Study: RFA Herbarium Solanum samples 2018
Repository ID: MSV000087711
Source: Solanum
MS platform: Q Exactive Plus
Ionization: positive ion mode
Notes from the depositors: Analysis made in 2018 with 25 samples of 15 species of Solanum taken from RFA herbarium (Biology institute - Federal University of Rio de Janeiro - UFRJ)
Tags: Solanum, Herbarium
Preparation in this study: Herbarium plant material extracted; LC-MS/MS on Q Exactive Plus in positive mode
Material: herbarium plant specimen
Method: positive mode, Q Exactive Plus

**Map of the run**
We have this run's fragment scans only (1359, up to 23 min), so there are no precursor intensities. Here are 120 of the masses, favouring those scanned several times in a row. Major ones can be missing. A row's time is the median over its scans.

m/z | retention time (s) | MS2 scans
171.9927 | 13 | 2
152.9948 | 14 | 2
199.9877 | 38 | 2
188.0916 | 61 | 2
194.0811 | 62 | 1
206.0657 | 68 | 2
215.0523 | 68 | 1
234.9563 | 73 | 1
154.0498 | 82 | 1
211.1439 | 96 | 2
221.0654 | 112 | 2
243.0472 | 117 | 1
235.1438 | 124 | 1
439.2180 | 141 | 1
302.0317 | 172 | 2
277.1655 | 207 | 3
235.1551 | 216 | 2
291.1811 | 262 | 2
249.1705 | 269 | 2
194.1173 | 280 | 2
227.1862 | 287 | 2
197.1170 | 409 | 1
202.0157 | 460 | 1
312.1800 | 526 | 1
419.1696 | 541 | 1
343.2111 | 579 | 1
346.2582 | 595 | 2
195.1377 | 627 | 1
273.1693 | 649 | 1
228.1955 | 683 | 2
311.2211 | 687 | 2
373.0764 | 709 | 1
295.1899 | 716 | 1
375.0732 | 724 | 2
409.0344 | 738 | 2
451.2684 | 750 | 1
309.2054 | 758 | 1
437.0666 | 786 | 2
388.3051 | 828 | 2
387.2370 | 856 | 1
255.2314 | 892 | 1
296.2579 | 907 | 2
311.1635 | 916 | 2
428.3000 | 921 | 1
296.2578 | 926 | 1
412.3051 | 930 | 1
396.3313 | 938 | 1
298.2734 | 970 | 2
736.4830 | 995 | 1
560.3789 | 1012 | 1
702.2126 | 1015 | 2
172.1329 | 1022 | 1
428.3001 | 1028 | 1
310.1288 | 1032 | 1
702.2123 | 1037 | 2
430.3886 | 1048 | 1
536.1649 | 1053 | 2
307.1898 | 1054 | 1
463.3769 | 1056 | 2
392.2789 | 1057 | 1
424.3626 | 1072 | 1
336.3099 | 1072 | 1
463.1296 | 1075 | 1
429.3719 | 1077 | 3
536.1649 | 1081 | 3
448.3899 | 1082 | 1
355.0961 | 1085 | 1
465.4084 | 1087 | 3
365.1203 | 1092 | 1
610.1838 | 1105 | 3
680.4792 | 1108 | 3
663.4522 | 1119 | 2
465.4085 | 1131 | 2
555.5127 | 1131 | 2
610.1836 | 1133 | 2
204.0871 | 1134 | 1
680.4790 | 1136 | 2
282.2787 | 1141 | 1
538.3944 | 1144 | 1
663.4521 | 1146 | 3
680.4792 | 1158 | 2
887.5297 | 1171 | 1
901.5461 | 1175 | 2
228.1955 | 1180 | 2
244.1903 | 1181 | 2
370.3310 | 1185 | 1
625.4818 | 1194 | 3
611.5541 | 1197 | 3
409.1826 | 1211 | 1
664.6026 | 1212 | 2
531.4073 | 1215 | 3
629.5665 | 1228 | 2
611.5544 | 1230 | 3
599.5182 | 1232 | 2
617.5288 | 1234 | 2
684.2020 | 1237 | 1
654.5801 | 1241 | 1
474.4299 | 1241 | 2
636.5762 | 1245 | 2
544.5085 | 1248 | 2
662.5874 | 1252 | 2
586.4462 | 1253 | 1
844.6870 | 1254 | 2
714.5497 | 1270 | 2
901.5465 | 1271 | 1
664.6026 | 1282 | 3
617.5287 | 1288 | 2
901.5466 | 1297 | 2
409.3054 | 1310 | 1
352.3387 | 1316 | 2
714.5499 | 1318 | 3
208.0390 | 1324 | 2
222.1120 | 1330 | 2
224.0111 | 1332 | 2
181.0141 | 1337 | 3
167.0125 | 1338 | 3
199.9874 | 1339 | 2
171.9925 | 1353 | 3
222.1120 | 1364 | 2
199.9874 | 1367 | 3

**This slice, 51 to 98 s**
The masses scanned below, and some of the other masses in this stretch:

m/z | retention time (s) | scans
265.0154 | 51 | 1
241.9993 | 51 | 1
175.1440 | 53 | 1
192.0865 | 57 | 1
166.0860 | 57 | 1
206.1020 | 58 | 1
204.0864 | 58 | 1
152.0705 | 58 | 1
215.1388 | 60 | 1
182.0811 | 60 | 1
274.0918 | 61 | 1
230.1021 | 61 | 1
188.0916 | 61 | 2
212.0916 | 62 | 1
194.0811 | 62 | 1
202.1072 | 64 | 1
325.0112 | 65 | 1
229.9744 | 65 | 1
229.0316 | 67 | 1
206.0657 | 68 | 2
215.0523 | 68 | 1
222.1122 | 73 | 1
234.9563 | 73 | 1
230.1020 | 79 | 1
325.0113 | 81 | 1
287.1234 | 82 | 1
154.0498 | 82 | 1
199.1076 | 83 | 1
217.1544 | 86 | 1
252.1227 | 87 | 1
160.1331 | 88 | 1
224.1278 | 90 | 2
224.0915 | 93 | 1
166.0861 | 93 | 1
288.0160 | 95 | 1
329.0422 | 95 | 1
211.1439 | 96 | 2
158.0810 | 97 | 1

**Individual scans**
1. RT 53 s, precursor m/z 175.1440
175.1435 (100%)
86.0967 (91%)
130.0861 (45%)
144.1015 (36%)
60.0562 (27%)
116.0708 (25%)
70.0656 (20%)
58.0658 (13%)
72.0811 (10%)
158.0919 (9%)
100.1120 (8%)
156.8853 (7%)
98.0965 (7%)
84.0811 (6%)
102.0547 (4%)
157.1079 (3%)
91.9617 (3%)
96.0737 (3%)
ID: The ion is C8H19N2O2+.
Annotated peaks: 175.1435 C8H19N2O2+ precursor | 144.1015 C7H14NO2+ (CH5N lost) | 130.0861 C6H12NO2+ (C2H7N lost) | 116.0708 C5H10NO2+ (C3H9N lost) | 102.0547 C4H8NO2+ (C4H11N lost) | 100.1120 C6H14N+ (C2H5NO2 lost) | 98.0965 C6H12N+ (C2H7NO2 lost) | 86.0967 C5H12N+ (C3H7NO2 lost) | 84.0811 C5H10N+ (C3H9NO2 lost) | 72.0811 C4H10N+ | 70.0656 C4H8N+ | 58.0658 C3H8N+

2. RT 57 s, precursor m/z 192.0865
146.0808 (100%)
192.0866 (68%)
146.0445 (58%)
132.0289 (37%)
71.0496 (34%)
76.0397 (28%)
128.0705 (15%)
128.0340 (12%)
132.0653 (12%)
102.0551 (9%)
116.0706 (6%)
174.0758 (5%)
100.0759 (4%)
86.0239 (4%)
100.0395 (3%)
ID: Likely formula C7H13NO5 ([M+H]+, ion C7H14NO5+). Likely class: Carboxylic acids and derivatives.
Annotated peaks: 192.0866 C7H14NO5+ precursor | 174.0758 C7H12NO4+ (H2O lost) | 146.0808 C6H12NO3+ (CH2O2 lost) | 146.0445 C5H8NO4+ (C2H6O lost) | 132.0653 C5H10NO3+ (C2H4O2 lost) | 132.0289 C4H6NO4+ (C3H8O lost) | 128.0705 C6H10NO2+ (CH2O2 + H2O lost) | 128.0340 C5H6NO3+ | 116.0706 C5H10NO2+ (C2H4O3 lost) | 102.0551 C4H8NO2+ (C3H6O3 lost) | 100.0759 C5H10NO+ (C2H4O4 lost) | 76.0397 C2H6NO2+ | 71.0496 C4H7O+
Ranked candidates for C7H13NO5 [M+H]+: 2-(3-hydroxypropylamino)butanedioic acid, O=C(O)CC(NCCCO)C(=O)O 17% | 2-(carboxymethylamino)-4-hydroxypentanoic acid, CC(O)CC(NCC(=O)O)C(=O)O 5% | not listed 78%

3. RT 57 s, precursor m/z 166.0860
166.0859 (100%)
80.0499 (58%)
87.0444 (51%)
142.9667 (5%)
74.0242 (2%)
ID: The ion is C9H12NO2+.
Annotated peaks: 166.0859 C9H12NO2+ precursor | 87.0444 C4H7O2+ (C5H5N lost) | 80.0499 C5H6N+ (C4H6O2 lost)

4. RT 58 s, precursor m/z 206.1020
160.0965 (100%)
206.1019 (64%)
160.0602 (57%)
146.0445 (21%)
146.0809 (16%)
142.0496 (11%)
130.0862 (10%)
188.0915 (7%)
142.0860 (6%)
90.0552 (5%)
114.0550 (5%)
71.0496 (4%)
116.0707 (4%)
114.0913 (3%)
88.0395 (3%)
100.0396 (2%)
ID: Likely formula C8H15NO5 ([M+H]+, ion C8H16NO5+). Likely class: Carboxylic acids and derivatives.
Annotated peaks: 206.1019 C8H16NO5+ precursor | 188.0915 C8H14NO4+ (H2O lost) | 160.0965 C7H14NO3+ (CH2O2 lost) | 160.0602 C6H10NO4+ (C2H6O lost) | 146.0809 C6H12NO3+ (C2H4O2 lost) | 146.0445 C5H8NO4+ (C3H8O lost) | 142.0860 C7H12NO2+ (CH2O2 + H2O lost) | 142.0496 C6H8NO3+ | 130.0862 C6H12NO2+ (C2H4O3 lost) | 114.0550 C5H8NO2+ (C3H8O3 lost) | 90.0552 C3H8NO2+ | 71.0496 C4H7O+
Ranked candidates for C8H15NO5 [M+H]+: 2-(3-hydroxypropylamino)pentanedioic acid, O=C(O)CCC(NCCCO)C(=O)O 7% | CC(CC(=O)O)NC(C(=O)O)C(C)O (in silico) 3% | not listed 90%

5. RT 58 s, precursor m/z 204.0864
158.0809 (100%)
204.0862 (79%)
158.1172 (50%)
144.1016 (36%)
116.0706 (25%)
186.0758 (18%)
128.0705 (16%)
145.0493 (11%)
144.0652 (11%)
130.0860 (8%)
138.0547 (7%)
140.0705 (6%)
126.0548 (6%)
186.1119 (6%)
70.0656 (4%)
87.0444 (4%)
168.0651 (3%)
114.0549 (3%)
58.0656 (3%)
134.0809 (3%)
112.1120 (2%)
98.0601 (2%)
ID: The ion is C8H14NO5+.
Annotated peaks: 204.0862 C8H14NO5+ precursor | 186.0758 C8H12NO4+ (H2O lost) | 158.0809 C7H12NO3+ (CH2O2 lost) | 145.0493 C6H9O4+ (C2H5NO lost) | 144.0652 C6H10NO3+ (C2H4O2 lost) | 140.0705 C7H10NO2+ (CH2O2 + H2O lost) | 138.0547 C7H8NO2+ | 130.0860 C6H12NO2+ (C2H2O3 lost) | 128.0705 C6H10NO2+ (C2H4O3 lost) | 126.0548 C6H8NO2+ (C2H6O3 lost) | 116.0706 C5H10NO2+ (C3H4O3 lost) | 70.0656 C4H8N+

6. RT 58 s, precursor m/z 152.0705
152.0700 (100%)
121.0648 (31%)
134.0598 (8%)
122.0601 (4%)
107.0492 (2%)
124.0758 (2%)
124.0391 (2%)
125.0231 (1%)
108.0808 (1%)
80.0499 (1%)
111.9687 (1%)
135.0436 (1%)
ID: The ion is C8H10NO2+.

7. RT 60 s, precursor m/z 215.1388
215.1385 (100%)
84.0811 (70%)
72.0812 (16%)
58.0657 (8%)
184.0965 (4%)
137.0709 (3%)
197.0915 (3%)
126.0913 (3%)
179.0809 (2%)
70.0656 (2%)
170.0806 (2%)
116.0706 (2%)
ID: Likely formula C10H18N2O3 ([M+H]+, ion C10H19N2O3+).
Annotated peaks: 215.1385 C10H19N2O3+ precursor | 184.0965 C9H14NO3+ (CH5N lost) | 137.0709 C7H9N2O+ | 84.0811 C5H10N+ | 72.0812 C4H10N+ | 58.0657 C3H8N+

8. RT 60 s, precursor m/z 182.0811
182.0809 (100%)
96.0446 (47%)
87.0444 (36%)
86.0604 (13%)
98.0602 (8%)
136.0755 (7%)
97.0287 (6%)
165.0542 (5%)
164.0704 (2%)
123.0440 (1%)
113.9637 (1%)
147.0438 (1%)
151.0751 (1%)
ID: The ion is C9H12NO3+.
Annotated peaks: 182.0809 C9H12NO3+ precursor | 165.0542 C9H9O3+ (NH3 lost) | 136.0755 C8H10NO+ (CH2O2 lost) | 98.0602 C5H8NO+ (C4H4O2 lost) | 97.0287 C5H5O2+ (C4H7NO lost) | 96.0446 C5H6NO+ (C4H6O2 lost) | 87.0444 C4H7O2+ (C5H5NO lost) | 86.0604 C4H8NO+ (C5H4O2 lost)

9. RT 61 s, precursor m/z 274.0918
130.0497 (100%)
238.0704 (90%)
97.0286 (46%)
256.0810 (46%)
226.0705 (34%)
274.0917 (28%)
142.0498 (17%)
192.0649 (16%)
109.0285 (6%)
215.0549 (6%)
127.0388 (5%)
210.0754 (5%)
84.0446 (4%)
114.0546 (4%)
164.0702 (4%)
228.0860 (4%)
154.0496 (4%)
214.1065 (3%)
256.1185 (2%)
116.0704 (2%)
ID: The ion is C11H16NO7+. Likely class: Carboxylic acids and derivatives.
Annotated peaks: 274.0917 C11H16NO7+ precursor | 256.0810 C11H14NO6+ (H2O lost) | 238.0704 C11H12NO5+ (2 H2O lost) | 226.0705 C10H12NO5+ (CH4O2 lost) | 215.0549 C9H11O6+ (C2H5NO lost) | 210.0754 C10H12NO4+ (CH2O2 + H2O lost) | 192.0649 C10H10NO3+ | 142.0498 C6H8NO3+ | 130.0497 C5H8NO3+ | 127.0388 C6H7O3+ | 114.0546 C5H8NO2+ | 109.0285 C6H5O2+ | 97.0286 C5H5O2+ | 84.0446 C4H6NO+
Ranked candidates for C11H17NO8 [M+H-H2O]+: N-Fructosyl pyroglutamate, O=C(O)C1CCC(=O)N1CC1(O)OC(CO)C(O)C1O 12% | O=C(O)C1CCC(=O)N1CC1(O)OCC(O)C(O)C1O 7% | O=C(CN1C(=O)CCC1C(=O)O)C(O)C(O)C(O)CO 4% | not listed 77%

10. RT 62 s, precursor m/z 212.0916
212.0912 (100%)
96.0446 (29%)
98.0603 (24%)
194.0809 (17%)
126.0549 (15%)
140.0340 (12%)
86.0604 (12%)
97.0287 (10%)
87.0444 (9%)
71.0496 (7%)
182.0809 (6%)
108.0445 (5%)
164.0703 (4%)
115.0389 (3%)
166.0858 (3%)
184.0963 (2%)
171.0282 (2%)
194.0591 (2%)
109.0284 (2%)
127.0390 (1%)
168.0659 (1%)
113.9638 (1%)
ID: The ion is C10H14NO4+.
Annotated peaks: 212.0912 C10H14NO4+ precursor | 194.0809 C10H12NO3+ (H2O lost) | 184.0963 C9H14NO3+ (CO lost) | 182.0809 C9H12NO3+ (CH2O lost) | 168.0659 C8H10NO3+ (C2H4O lost) | 166.0858 C9H12NO2+ (CH2O2 lost) | 164.0703 C9H10NO2+ (CH4O2 lost) | 140.0340 C6H6NO3+ (C4H8O lost) | 127.0390 C6H7O3+ (C4H7NO lost) | 126.0549 C6H8NO2+ (C4H6O2 lost) | 115.0389 C5H7O3+ (C5H7NO lost) | 109.0284 C6H5O2+ | 108.0445 C6H6NO+ | 98.0603 C5H8NO+ | 97.0287 C5H5O2+ | 96.0446 C5H6NO+ | 87.0444 C4H7O2+ | 86.0604 C4H8NO+ | 71.0496 C4H7O+

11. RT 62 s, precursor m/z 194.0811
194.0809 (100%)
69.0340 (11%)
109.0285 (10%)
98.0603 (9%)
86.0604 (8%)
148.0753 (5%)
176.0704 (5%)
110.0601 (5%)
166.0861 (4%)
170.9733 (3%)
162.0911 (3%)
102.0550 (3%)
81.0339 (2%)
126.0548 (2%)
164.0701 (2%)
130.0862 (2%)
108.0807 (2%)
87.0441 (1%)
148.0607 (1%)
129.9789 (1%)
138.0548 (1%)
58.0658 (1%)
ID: The ion is C10H12NO3+. Possibly formed in the source.
Annotated peaks: 194.0809 C10H12NO3+ precursor | 176.0704 C10H10NO2+ (H2O lost) | 166.0861 C9H12NO2+ (CO lost) | 164.0701 C9H10NO2+ (CH2O lost) | 148.0753 C9H10NO+ (CH2O2 lost) | 138.0548 C7H8NO2+ (C3H4O lost) | 126.0548 C6H8NO2+ (C4H4O lost) | 110.0601 C6H8NO+ (C4H4O2 lost) | 109.0285 C6H5O2+ (C4H7NO lost) | 108.0807 C7H10N+ (C3H2O3 lost) | 102.0550 C4H8NO2+ (C6H4O lost) | 98.0603 C5H8NO+ (C5H4O2 lost) | 87.0441 C4H7O2+ | 86.0604 C4H8NO+ | 81.0339 C5H5O+ | 69.0340 C4H5O+ | 58.0658 C3H8N+

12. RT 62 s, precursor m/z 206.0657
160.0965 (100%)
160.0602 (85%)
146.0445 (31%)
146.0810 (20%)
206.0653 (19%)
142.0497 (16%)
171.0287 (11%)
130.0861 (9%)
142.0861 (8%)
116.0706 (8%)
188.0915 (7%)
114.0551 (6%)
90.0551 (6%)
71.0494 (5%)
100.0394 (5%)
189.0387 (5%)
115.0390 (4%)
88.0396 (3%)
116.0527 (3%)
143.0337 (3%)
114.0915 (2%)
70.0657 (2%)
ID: Likely formula C7H11NO6 ([M+H]+, ion C7H12NO6+). Likely class: Carboxylic acids and derivatives.
Annotated peaks: 206.0653 C7H12NO6+ precursor | 189.0387 C7H9O6+ (NH3 lost) | 171.0287 C7H7O5+ (H2O + NH3 lost) | 160.0602 C6H10NO4+ (CH2O2 lost) | 146.0445 C5H8NO4+ (C2H4O2 lost) | 142.0497 C6H8NO3+ (CH2O2 + H2O lost) | 116.0706 C5H10NO2+ (C2H2O4 lost) | 115.0390 C5H7O3+ (C2H5NO3 lost) | 114.0551 C5H8NO2+ (C2H4O4 lost) | 100.0394 C4H6NO2+ | 90.0551 C3H8NO2+ | 71.0494 C4H7O+

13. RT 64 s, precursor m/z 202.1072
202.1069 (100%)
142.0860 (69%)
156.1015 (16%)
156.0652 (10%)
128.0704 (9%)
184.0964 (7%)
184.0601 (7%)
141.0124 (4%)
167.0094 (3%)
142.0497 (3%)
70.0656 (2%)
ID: Likely formula C9H15NO4 ([M+H]+, ion C9H16NO4+). Likely class: Carboxylic acids and derivatives.
Annotated peaks: 202.1069 C9H16NO4+ precursor | 184.0964 C9H14NO3+ (H2O lost) | 156.1015 C8H14NO2+ (CH2O2 lost) | 156.0652 C7H10NO3+ (C2H6O lost) | 142.0860 C7H12NO2+ (C2H4O2 lost) | 128.0704 C6H10NO2+ (C3H6O2 lost)

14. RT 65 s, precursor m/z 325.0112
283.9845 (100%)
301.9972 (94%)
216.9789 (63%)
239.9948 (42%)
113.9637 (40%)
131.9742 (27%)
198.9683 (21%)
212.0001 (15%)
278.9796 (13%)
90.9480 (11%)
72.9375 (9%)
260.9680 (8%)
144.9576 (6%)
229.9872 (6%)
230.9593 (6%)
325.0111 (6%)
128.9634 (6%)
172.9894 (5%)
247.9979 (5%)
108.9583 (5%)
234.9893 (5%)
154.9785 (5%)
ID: Reads as inorganic or metal-containing ion.

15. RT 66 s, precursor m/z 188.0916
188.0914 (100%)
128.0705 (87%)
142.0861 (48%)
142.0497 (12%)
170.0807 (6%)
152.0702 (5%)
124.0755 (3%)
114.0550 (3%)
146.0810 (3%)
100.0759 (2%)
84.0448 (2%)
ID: Comes out with scan 4, and the two masses fit one molecule, C8H15NO5, as [M+H]+ there and [M+H-H2O]+ here. That would make the ion C8H14NO4+.
Annotated peaks: 188.0914 C8H14NO4+ precursor | 170.0807 C8H12NO3+ (H2O lost) | 152.0702 C8H10NO2+ (2 H2O lost) | 142.0861 C7H12NO2+ (CH2O2 lost) | 142.0497 C6H8NO3+ (C2H6O lost) | 128.0705 C6H10NO2+ (C2H4O2 lost)
Ranked candidates for C8H13NO4 [M+H]+: 1-(2-carboxyethyl)pyrrolidine-2-carboxylic acid, O=C(O)CCN1CCCC1C(=O)O 50% | not listed 50%

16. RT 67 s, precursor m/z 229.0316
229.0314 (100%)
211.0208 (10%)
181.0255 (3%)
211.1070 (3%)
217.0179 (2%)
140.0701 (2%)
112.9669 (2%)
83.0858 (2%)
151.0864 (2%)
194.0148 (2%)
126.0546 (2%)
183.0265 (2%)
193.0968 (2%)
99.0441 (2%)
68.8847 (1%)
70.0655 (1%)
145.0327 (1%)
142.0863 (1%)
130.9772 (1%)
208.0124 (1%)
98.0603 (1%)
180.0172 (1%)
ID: Losses from the precursor: H2O to 211.0208, CH2O2 to 183.0265. Fragments with one fitting formula: 99.0441 C5H7O2+. Formula: undetermined. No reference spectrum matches.

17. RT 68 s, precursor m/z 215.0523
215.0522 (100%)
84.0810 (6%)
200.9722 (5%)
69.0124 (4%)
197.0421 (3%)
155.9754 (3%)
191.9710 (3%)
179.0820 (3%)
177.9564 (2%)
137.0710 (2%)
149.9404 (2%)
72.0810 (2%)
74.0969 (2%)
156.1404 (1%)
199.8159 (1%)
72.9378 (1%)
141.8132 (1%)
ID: Losses from the precursor: H2O to 197.0421. Formula: undetermined. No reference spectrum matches.

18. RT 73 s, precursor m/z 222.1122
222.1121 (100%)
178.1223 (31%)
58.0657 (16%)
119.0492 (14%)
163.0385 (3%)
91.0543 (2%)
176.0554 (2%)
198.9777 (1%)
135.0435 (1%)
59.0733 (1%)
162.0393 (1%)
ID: The ion is C12H16NO3+.
Annotated peaks: 222.1121 C12H16NO3+ precursor | 178.1223 C11H16NO+ (CO2 lost) | 163.0385 C9H7O3+ (C3H9N lost) | 135.0435 C8H7O2+ (C4H9NO lost) | 119.0492 C8H7O+ | 91.0543 C7H7+ | 58.0657 C3H8N+
Ranked candidates for C12H16NO3 [M]+: C[N+](C)(C)CC(=O)c1ccc(C(=O)O)cc1 (in silico) 9% | C[N+](C)(C)C(C(=O)O)C(=O)c1ccccc1 (in silico) 7% | not listed 84%

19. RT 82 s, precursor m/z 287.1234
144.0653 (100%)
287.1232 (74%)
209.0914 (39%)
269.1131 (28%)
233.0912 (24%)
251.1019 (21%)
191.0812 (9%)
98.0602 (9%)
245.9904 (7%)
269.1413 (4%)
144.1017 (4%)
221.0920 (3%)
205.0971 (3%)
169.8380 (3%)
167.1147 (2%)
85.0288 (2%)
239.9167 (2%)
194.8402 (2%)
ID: Best ion formula, uncertain: C12H19N2O6+.
Annotated peaks: 287.1232 C12H19N2O6+ precursor | 269.1131 C12H17N2O5+ (H2O lost) | 251.1019 C12H15N2O4+ (2 H2O lost) | 233.0912 C12H13N2O3+ (3 H2O lost) | 209.0914 C10H13N2O3+ (C2H6O3 lost) | 191.0812 C10H11N2O2+ | 144.1017 C7H14NO2+ | 144.0653 C6H10NO3+ | 98.0602 C5H8NO+

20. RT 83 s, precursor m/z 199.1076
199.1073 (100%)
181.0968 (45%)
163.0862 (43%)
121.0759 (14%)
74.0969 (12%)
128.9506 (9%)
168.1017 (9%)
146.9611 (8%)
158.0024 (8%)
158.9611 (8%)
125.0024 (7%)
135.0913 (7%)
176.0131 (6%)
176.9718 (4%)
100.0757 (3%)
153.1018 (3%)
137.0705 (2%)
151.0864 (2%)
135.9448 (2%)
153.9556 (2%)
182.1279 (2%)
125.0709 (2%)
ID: Likely formula C9H14N2O3 ([M+H]+, ion C9H15N2O3+).
Annotated peaks: 199.1073 C9H15N2O3+ precursor | 181.0968 C9H13N2O2+ (H2O lost) | 163.0862 C9H11N2O+ (2 H2O lost) | 153.1018 C8H13N2O+ (CH2O2 lost) | 151.0864 C8H11N2O+ (CH4O2 lost) | 137.0705 C7H9N2O+ (C2H6O2 lost) | 135.0913 C8H11N2+ (CH2O2 + H2O lost) | 125.0709 C6H9N2O+ (C3H6O2 lost) | 121.0759 C7H9N2+ (C2H6O3 lost) | 100.0757 C5H10NO+ (C4H5NO2 lost) | 74.0969 C4H12N+
Ranked candidates for C9H14N2O3 [M+H]+: 2-Methyl-3-(2',3',4'-trihydroxybutyl)pyrazine, Cc1nccnc1CC(O)C(O)CO 29% | OCCc1cnc(CCO)c(CO)n1 (in silico) 4% | not listed 67%

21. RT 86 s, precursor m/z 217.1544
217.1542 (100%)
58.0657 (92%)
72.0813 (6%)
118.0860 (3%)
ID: Likely formula C10H20N2O3 ([M+H]+, ion C10H21N2O3+). Likely class: Carboxylic acids and derivatives.
Annotated peaks: 217.1542 C10H21N2O3+ precursor | 72.0813 C4H10N+ | 58.0657 C3H8N+

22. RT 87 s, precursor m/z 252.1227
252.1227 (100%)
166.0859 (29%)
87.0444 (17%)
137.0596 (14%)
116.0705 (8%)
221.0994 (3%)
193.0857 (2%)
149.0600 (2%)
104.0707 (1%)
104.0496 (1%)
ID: Best ion formula, uncertain: C13H18NO4+.
Annotated peaks: 252.1227 C13H18NO4+ precursor | 193.0857 C11H13O3+ (C2H5NO lost) | 166.0859 C9H12NO2+ (C4H6O2 lost) | 149.0600 C9H9O2+ | 137.0596 C8H9O2+ | 116.0705 C5H10NO2+ | 104.0707 C4H10NO2+ | 87.0444 C4H7O2+

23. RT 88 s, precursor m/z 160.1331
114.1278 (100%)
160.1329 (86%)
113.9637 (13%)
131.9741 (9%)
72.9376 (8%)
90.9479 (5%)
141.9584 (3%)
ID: The ion is C8H18NO2+. Likely class: Carboxylic acids and derivatives.
Annotated peaks: 160.1329 C8H18NO2+ precursor | 114.1278 C7H16N+ (CH2O2 lost)

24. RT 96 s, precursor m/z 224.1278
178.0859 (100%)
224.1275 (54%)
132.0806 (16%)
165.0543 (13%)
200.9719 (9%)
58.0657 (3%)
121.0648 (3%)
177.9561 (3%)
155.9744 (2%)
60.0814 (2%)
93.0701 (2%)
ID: The ion is C12H18NO3+.
Annotated peaks: 224.1275 C12H18NO3+ precursor | 178.0859 C10H12NO2+ (C2H6O lost) | 165.0543 C9H9O3+ (C3H9N lost) | 132.0806 C9H10N+ (C3H8O3 lost)

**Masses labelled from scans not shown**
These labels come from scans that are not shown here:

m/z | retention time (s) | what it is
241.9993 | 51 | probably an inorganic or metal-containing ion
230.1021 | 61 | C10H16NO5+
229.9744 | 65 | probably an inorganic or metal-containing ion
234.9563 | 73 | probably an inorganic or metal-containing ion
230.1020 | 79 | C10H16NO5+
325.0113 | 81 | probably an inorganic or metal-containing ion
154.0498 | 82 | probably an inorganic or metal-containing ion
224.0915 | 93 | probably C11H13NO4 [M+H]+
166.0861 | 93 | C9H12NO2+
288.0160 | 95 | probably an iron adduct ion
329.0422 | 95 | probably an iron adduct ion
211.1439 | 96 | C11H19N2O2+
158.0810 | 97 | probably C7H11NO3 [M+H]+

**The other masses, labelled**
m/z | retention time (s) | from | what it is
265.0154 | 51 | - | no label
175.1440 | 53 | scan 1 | C8H19N2O2+
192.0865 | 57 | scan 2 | probably C7H13NO5 [M+H]+
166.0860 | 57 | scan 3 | C9H12NO2+
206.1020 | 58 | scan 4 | probably C8H15NO5 [M+H]+
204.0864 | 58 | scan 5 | C8H14NO5+
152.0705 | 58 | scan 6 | probably C8H10NO2+
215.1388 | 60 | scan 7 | probably C10H18N2O3 [M+H]+
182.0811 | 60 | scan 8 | C9H12NO3+
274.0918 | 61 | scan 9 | C11H16NO7+
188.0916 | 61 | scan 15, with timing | probably [M+H-H2O]+ of the molecule that gives 206.1020 (C8H15NO5)
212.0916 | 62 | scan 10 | C10H14NO4+
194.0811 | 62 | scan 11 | C10H12NO3+
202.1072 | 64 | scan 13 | probably C9H15NO4 [M+H]+
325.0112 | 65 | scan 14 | probably an inorganic or metal-containing ion
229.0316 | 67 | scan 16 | no label
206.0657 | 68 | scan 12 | probably C7H11NO6 [M+H]+
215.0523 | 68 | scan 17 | no label
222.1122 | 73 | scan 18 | C12H16NO3+
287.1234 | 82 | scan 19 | tentatively C12H19N2O6+
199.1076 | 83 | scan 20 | probably C9H14N2O3 [M+H]+
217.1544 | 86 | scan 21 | probably C10H20N2O3 [M+H]+
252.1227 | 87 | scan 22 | tentatively C13H18NO4+
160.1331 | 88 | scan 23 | C8H18NO2+
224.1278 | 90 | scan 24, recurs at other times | C12H18NO3+ (perhaps background, or a peak's tail)

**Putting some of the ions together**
- At 58 s, 2 masses probably come from one molecule, C8H15NO5: 206.1020 [M+H]+ and 188.0916 [M+H-H2O]+.